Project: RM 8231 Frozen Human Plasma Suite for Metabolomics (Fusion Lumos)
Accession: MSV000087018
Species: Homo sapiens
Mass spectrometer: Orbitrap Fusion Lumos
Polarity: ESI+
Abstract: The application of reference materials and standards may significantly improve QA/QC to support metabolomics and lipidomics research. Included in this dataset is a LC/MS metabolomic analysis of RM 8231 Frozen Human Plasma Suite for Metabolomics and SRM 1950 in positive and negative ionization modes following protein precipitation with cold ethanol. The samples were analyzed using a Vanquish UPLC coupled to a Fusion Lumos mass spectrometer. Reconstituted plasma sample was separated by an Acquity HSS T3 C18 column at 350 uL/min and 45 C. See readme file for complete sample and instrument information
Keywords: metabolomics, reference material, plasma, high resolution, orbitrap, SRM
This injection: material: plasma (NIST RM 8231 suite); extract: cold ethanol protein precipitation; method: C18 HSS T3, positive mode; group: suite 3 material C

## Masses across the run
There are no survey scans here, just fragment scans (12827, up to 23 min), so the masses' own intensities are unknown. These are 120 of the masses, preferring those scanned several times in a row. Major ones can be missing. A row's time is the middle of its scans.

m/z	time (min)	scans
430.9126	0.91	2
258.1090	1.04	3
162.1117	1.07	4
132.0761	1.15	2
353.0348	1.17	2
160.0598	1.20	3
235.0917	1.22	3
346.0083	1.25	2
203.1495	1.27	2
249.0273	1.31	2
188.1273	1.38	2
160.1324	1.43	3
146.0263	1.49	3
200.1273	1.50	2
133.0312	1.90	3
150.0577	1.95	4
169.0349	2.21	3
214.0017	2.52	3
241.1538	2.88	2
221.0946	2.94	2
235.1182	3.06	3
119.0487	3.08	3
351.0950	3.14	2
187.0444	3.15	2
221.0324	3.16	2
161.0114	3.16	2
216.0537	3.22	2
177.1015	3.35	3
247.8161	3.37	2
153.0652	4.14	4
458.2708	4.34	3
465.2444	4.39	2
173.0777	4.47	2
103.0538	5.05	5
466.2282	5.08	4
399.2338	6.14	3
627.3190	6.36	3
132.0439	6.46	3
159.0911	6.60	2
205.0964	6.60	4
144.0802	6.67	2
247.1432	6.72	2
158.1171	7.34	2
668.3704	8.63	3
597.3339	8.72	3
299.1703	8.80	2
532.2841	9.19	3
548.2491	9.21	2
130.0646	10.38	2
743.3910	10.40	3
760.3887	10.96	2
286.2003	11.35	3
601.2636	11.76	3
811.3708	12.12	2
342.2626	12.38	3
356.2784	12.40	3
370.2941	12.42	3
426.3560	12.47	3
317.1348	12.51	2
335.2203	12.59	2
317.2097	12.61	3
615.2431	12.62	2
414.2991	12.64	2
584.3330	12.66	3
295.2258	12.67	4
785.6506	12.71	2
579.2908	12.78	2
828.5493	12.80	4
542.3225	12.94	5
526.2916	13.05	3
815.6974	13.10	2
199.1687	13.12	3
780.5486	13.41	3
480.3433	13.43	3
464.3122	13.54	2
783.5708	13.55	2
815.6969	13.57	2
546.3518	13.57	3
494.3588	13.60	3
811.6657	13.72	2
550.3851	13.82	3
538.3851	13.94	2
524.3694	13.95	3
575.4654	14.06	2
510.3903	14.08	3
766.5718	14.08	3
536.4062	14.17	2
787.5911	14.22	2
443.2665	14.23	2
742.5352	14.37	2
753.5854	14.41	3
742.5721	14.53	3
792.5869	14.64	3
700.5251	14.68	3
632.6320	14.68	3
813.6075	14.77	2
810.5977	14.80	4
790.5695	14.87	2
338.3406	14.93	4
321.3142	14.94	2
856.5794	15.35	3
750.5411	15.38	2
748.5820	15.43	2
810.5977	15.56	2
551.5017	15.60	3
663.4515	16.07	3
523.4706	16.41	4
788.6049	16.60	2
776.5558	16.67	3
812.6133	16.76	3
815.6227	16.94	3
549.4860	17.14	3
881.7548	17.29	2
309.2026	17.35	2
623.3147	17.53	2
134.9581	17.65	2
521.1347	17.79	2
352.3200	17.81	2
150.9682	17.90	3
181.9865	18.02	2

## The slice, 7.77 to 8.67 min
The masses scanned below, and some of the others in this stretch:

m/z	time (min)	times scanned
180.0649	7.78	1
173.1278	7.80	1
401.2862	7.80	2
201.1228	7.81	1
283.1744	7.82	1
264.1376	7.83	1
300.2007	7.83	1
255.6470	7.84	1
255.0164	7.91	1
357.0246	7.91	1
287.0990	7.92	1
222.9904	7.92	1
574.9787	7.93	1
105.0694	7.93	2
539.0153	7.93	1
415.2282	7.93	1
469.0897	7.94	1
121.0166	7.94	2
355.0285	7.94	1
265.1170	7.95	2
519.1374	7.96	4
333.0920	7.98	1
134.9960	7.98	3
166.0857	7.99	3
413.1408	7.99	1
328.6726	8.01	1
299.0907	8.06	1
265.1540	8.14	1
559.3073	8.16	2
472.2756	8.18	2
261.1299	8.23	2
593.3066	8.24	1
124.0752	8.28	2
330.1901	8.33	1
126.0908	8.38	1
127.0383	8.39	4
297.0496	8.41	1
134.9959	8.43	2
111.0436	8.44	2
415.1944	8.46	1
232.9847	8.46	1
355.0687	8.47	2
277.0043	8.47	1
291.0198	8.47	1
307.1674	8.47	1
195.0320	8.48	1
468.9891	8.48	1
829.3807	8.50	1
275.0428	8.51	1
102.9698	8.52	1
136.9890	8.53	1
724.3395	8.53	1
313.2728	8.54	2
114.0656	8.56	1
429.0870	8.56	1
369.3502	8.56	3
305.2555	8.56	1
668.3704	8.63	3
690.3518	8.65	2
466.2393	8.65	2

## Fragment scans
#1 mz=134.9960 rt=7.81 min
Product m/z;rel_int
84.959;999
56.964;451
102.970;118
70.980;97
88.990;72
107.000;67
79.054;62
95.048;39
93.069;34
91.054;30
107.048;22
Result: Reads as calcium adduct ion (CaC2H7O4+).

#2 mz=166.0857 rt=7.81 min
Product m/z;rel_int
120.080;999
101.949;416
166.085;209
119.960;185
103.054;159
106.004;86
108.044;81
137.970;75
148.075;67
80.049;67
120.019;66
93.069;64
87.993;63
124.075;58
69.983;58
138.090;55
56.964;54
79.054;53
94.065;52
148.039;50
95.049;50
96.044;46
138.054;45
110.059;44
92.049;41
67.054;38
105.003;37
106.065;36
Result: [M+H]+ of C9H11NO2; best candidate, uncertain: Phenylalanine, NC(Cc1ccccc1)C(=O)O.
Candidates for C9H11NO2 [M+H]+, with the chance of each: Phenylalanine, NC(Cc1ccccc1)C(=O)O: 59% | something else: 41%
Peaks: 79.054: C6H7+ loss of C3H5NO2 | 80.049: C5H6N+ loss of C4H6O2 | 92.049: C6H6N+ loss of C3H6O2 | 93.069: C7H9+ loss of C2H3NO2 | 94.065: C6H8N+ loss of C3H4O2 | 95.049: C6H7O+ loss of C3H5NO | 96.044: C5H6NO+ loss of C4H6O | 103.054: C8H7+ loss of CH5NO2 | 108.044: C6H6NO+ loss of C3H6O | 110.059: C6H8NO+ loss of C3H4O | 120.080: C8H10N+ loss of CH2O2 | 124.075: C7H10NO+ loss of C2H2O | 138.054: C7H8NO2+ loss of C2H4 | 138.090: C8H12NO+ loss of CO | 148.075: C9H10NO+ loss of H2O | 166.085: precursor

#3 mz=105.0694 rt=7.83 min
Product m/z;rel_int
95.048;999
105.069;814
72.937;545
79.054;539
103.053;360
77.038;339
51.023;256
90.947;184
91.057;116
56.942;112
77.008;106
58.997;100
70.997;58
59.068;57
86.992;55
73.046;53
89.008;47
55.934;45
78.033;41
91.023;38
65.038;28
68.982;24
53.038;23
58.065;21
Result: Tentative composition C8H9+.

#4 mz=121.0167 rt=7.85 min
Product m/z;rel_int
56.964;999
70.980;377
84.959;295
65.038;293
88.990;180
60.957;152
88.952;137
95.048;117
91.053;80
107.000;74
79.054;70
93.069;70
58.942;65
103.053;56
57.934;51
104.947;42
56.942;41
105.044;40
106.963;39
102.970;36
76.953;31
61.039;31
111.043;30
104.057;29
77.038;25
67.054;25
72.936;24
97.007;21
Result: Reads as calcium adduct ion (CaC2H9O3+).

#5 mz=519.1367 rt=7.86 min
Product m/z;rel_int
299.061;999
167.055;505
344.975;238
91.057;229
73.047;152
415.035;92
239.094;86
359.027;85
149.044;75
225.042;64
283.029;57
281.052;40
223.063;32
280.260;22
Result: Likely siloxane background ion.

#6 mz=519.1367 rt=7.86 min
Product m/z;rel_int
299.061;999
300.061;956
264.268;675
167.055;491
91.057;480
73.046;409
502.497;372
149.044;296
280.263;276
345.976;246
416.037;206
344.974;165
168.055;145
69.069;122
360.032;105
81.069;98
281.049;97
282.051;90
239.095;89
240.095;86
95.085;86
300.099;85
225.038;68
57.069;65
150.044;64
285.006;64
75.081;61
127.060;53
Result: Likely siloxane background ion. This scan alone may not settle the call.

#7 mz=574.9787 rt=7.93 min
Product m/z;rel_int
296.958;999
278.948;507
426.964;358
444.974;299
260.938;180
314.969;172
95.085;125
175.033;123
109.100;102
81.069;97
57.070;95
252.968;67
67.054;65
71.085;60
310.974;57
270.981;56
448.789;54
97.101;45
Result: Likely inorganic or metal-containing ion.

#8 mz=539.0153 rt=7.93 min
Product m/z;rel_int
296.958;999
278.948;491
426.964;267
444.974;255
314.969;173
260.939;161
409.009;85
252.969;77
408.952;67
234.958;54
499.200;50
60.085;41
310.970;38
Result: Likely inorganic or metal-containing ion.

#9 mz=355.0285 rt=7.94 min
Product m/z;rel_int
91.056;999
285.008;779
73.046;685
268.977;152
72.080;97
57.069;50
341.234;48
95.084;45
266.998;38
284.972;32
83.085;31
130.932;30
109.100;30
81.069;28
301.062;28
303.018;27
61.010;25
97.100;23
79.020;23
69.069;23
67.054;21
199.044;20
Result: Likely siloxane background ion.

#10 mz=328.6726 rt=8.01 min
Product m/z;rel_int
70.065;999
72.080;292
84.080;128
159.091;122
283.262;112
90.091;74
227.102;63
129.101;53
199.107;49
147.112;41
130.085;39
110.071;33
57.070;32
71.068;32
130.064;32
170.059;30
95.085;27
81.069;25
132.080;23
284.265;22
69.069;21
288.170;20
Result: Small ions: 90.091 C4H12NO+, 84.080 C5H10N+, 72.080 C4H10N+, 70.065 C4H8N+. Possible markers: 70.065 (proline immonium). No confident formula. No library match.

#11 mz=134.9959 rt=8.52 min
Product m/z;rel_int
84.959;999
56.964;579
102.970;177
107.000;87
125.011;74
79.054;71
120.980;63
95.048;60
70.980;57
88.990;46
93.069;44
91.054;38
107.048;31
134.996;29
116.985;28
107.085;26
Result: Reads as calcium adduct ion (CaC2H7O4+).

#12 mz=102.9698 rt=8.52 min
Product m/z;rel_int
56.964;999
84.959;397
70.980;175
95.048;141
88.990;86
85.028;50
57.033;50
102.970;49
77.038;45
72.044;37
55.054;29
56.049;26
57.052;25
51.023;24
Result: Reads as calcium adduct ion (CaCH3O3+).

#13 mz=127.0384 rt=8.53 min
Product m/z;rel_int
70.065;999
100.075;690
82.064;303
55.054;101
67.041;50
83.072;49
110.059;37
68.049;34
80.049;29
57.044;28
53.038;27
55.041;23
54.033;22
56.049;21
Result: Small ions: 55.054 C4H7+. No confident formula. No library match.

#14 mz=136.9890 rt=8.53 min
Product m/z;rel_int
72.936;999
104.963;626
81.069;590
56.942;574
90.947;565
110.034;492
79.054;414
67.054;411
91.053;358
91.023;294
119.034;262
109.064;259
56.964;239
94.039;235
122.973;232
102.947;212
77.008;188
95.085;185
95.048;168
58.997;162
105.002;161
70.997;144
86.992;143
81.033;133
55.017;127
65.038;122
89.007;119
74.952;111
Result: Reads as iron adduct ion (FeC2H9O3+).

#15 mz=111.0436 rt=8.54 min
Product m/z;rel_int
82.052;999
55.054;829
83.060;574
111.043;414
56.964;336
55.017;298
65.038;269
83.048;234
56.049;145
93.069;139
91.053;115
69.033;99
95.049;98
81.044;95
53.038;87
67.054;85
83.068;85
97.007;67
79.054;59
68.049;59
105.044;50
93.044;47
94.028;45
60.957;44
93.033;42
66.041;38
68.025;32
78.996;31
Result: Ion C6H7O2+, likely [M+H]+ of C6H6O2; structure open.

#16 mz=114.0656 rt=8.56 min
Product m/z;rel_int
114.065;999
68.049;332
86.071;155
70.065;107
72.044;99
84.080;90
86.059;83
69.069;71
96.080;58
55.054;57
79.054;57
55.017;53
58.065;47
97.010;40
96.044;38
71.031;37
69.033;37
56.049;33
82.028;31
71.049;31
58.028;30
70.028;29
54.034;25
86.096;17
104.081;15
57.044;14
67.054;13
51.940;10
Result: Ion C4H8N3O+, likely [M+H]+ of C4H7N3O; structure open.

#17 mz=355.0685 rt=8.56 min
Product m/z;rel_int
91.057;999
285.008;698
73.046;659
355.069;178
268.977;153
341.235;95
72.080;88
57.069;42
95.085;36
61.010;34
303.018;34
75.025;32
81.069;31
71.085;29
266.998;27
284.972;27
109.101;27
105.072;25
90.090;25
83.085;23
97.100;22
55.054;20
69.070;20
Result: Likely metal adduct ion.

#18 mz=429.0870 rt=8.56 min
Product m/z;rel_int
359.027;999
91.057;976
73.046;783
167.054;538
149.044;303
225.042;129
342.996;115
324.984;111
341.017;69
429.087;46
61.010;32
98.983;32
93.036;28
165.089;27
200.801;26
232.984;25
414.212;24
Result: Likely siloxane background ion.

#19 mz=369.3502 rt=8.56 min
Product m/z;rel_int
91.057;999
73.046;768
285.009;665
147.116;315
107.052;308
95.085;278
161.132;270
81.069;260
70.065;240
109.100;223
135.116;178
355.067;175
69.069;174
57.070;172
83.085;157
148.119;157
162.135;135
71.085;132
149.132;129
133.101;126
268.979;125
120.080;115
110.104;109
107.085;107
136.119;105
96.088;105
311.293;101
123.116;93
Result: Small ions: 161.132 C12H17+, 149.132 C11H17+, 147.116 C11H15+, 135.116 C10H15+, 133.101 C10H13+, 123.116 C9H15+, 120.080 C8H10N+, 109.100 C8H13+, 107.085 C8H11+, 95.085 C7H11+, 83.085 C6H11+, 81.069 C6H9+, 71.085 C5H11+, 70.065 C4H8N+, 69.069 C5H9+, 57.070 C4H9+. Possible markers: 70.065 (proline immonium). No confident formula. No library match.

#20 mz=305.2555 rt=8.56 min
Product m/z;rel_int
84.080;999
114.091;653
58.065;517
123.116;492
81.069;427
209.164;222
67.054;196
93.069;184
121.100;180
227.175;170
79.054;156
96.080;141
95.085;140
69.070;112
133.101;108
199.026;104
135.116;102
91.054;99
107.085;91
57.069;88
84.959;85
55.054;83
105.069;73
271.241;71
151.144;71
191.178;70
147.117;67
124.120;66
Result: Small ions: 123.116 C9H15+, 114.091 C6H12NO+, 105.069 C8H9+, 96.080 C6H10N+, 95.085 C7H11+, 93.069 C7H9+, 91.054 C7H7+, 84.080 C5H10N+, 81.069 C6H9+, 79.054 C6H7+, 69.070 C5H9+, 67.054 C5H7+, 58.065 C3H8N+, 57.069 C4H9+, 55.054 C4H7+. Possible markers: 84.080 (lysine or pipecolate immonium). No confident formula. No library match.

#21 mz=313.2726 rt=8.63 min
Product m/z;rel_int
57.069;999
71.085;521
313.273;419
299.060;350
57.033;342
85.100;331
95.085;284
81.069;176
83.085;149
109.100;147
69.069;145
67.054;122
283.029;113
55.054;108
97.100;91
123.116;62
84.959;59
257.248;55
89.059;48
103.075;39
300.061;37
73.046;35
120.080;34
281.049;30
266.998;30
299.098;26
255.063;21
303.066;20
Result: Tentatively the lipid MG 16:0 (C19H38O4, [M+H-H2O]+).
Peaks: 55.054: C4H7+ | 57.033: C3H5O+ | 57.069: C4H9+ | 67.054: C5H7+ | 69.069: C5H9+ | 71.085: C5H11+ | 81.069: C6H9+ | 83.085: C6H11+ | 85.100: C6H13+ | 95.085: C7H11+ | 97.100: C7H13+ | 109.100: C8H13+ | 123.116: C9H15+ loss of C10H22O3 | 313.273: precursor

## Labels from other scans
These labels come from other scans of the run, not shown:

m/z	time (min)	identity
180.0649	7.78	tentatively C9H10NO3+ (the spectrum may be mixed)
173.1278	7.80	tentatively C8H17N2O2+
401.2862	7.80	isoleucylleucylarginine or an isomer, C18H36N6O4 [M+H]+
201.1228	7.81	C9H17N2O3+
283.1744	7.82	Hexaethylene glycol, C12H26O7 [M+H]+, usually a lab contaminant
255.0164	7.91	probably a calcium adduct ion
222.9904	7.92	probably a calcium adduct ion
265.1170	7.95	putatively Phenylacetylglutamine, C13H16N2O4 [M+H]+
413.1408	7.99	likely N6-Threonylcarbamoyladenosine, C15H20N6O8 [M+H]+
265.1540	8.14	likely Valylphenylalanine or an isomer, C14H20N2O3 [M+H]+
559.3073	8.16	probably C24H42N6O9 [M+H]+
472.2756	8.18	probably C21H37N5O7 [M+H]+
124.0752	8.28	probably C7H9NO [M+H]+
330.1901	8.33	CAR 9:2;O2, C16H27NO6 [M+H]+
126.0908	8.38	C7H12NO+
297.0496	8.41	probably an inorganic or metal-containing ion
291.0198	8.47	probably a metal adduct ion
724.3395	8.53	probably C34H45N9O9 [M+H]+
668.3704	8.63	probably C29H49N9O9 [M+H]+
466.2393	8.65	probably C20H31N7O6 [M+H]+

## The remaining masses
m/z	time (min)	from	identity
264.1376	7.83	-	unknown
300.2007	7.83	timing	probably [M+NH4]+ of the molecule that gives 283.1744 (Hexaethylene glycol), usually a lab contaminant
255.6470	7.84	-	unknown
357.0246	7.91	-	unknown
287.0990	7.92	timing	probably [M+Na]+ of the molecule that gives 265.1170 (putatively Phenylacetylglutamine)
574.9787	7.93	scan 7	probably an inorganic or metal-containing ion
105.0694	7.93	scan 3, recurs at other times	tentatively C8H9+ (perhaps background, or a peak's tail)
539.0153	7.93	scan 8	probably an inorganic or metal-containing ion
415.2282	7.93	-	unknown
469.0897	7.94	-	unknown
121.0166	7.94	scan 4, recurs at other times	probably a calcium adduct ion (perhaps background, or a peak's tail)
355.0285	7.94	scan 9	probably a siloxane background ion
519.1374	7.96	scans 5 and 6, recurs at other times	probably a siloxane background ion (perhaps background, or a peak's tail)
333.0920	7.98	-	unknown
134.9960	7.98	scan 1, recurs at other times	probably a calcium adduct ion (perhaps background, or a peak's tail)
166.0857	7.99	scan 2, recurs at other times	tentatively Phenylalanine, C9H11NO2 [M+H]+ (perhaps background, or a peak's tail)
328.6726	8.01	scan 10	unknown
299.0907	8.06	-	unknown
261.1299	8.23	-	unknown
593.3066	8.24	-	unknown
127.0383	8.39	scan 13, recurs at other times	unknown (perhaps background, or a peak's tail)
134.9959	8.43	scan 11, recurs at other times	probably a calcium adduct ion (perhaps background, or a peak's tail)
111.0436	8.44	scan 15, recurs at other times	probably C6H6O2 [M+H]+ (perhaps background, or a peak's tail)
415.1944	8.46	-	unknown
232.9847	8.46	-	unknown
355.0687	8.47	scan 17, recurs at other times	probably a metal adduct ion (perhaps background, or a peak's tail)
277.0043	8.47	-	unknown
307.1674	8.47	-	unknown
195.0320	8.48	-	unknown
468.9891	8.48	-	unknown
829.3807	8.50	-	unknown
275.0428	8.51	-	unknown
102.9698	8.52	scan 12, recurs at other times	probably a calcium adduct ion (perhaps background, or a peak's tail)
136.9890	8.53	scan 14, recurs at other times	probably an iron adduct ion (perhaps background, or a peak's tail)
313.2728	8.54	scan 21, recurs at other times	tentatively MG 16:0, C19H38O4 [M+H-H2O]+ (perhaps background, or a peak's tail)
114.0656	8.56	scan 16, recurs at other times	probably C4H7N3O [M+H]+ (perhaps background, or a peak's tail)
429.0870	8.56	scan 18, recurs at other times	probably a siloxane background ion (perhaps background, or a peak's tail)
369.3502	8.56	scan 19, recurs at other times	unknown (perhaps background, or a peak's tail)
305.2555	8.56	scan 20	unknown
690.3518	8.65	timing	probably [M+Na]+ of the molecule that gives 668.3704 (C29H49N9O9)

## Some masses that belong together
- At 7.82 min, 2 masses probably come from one molecule, Hexaethylene glycol (C12H26O7), usually a lab contaminant: 283.1744 [M+H]+ and 300.2007 [M+NH4]+.
- At 7.95 min, 2 masses probably come from one molecule, putatively Phenylacetylglutamine (C13H16N2O4): 265.1170 [M+H]+ and 287.0990 [M+Na]+.
- At 8.63 min, 2 masses probably come from one molecule, C29H49N9O9: 668.3704 [M+H]+ and 690.3518 [M+Na]+.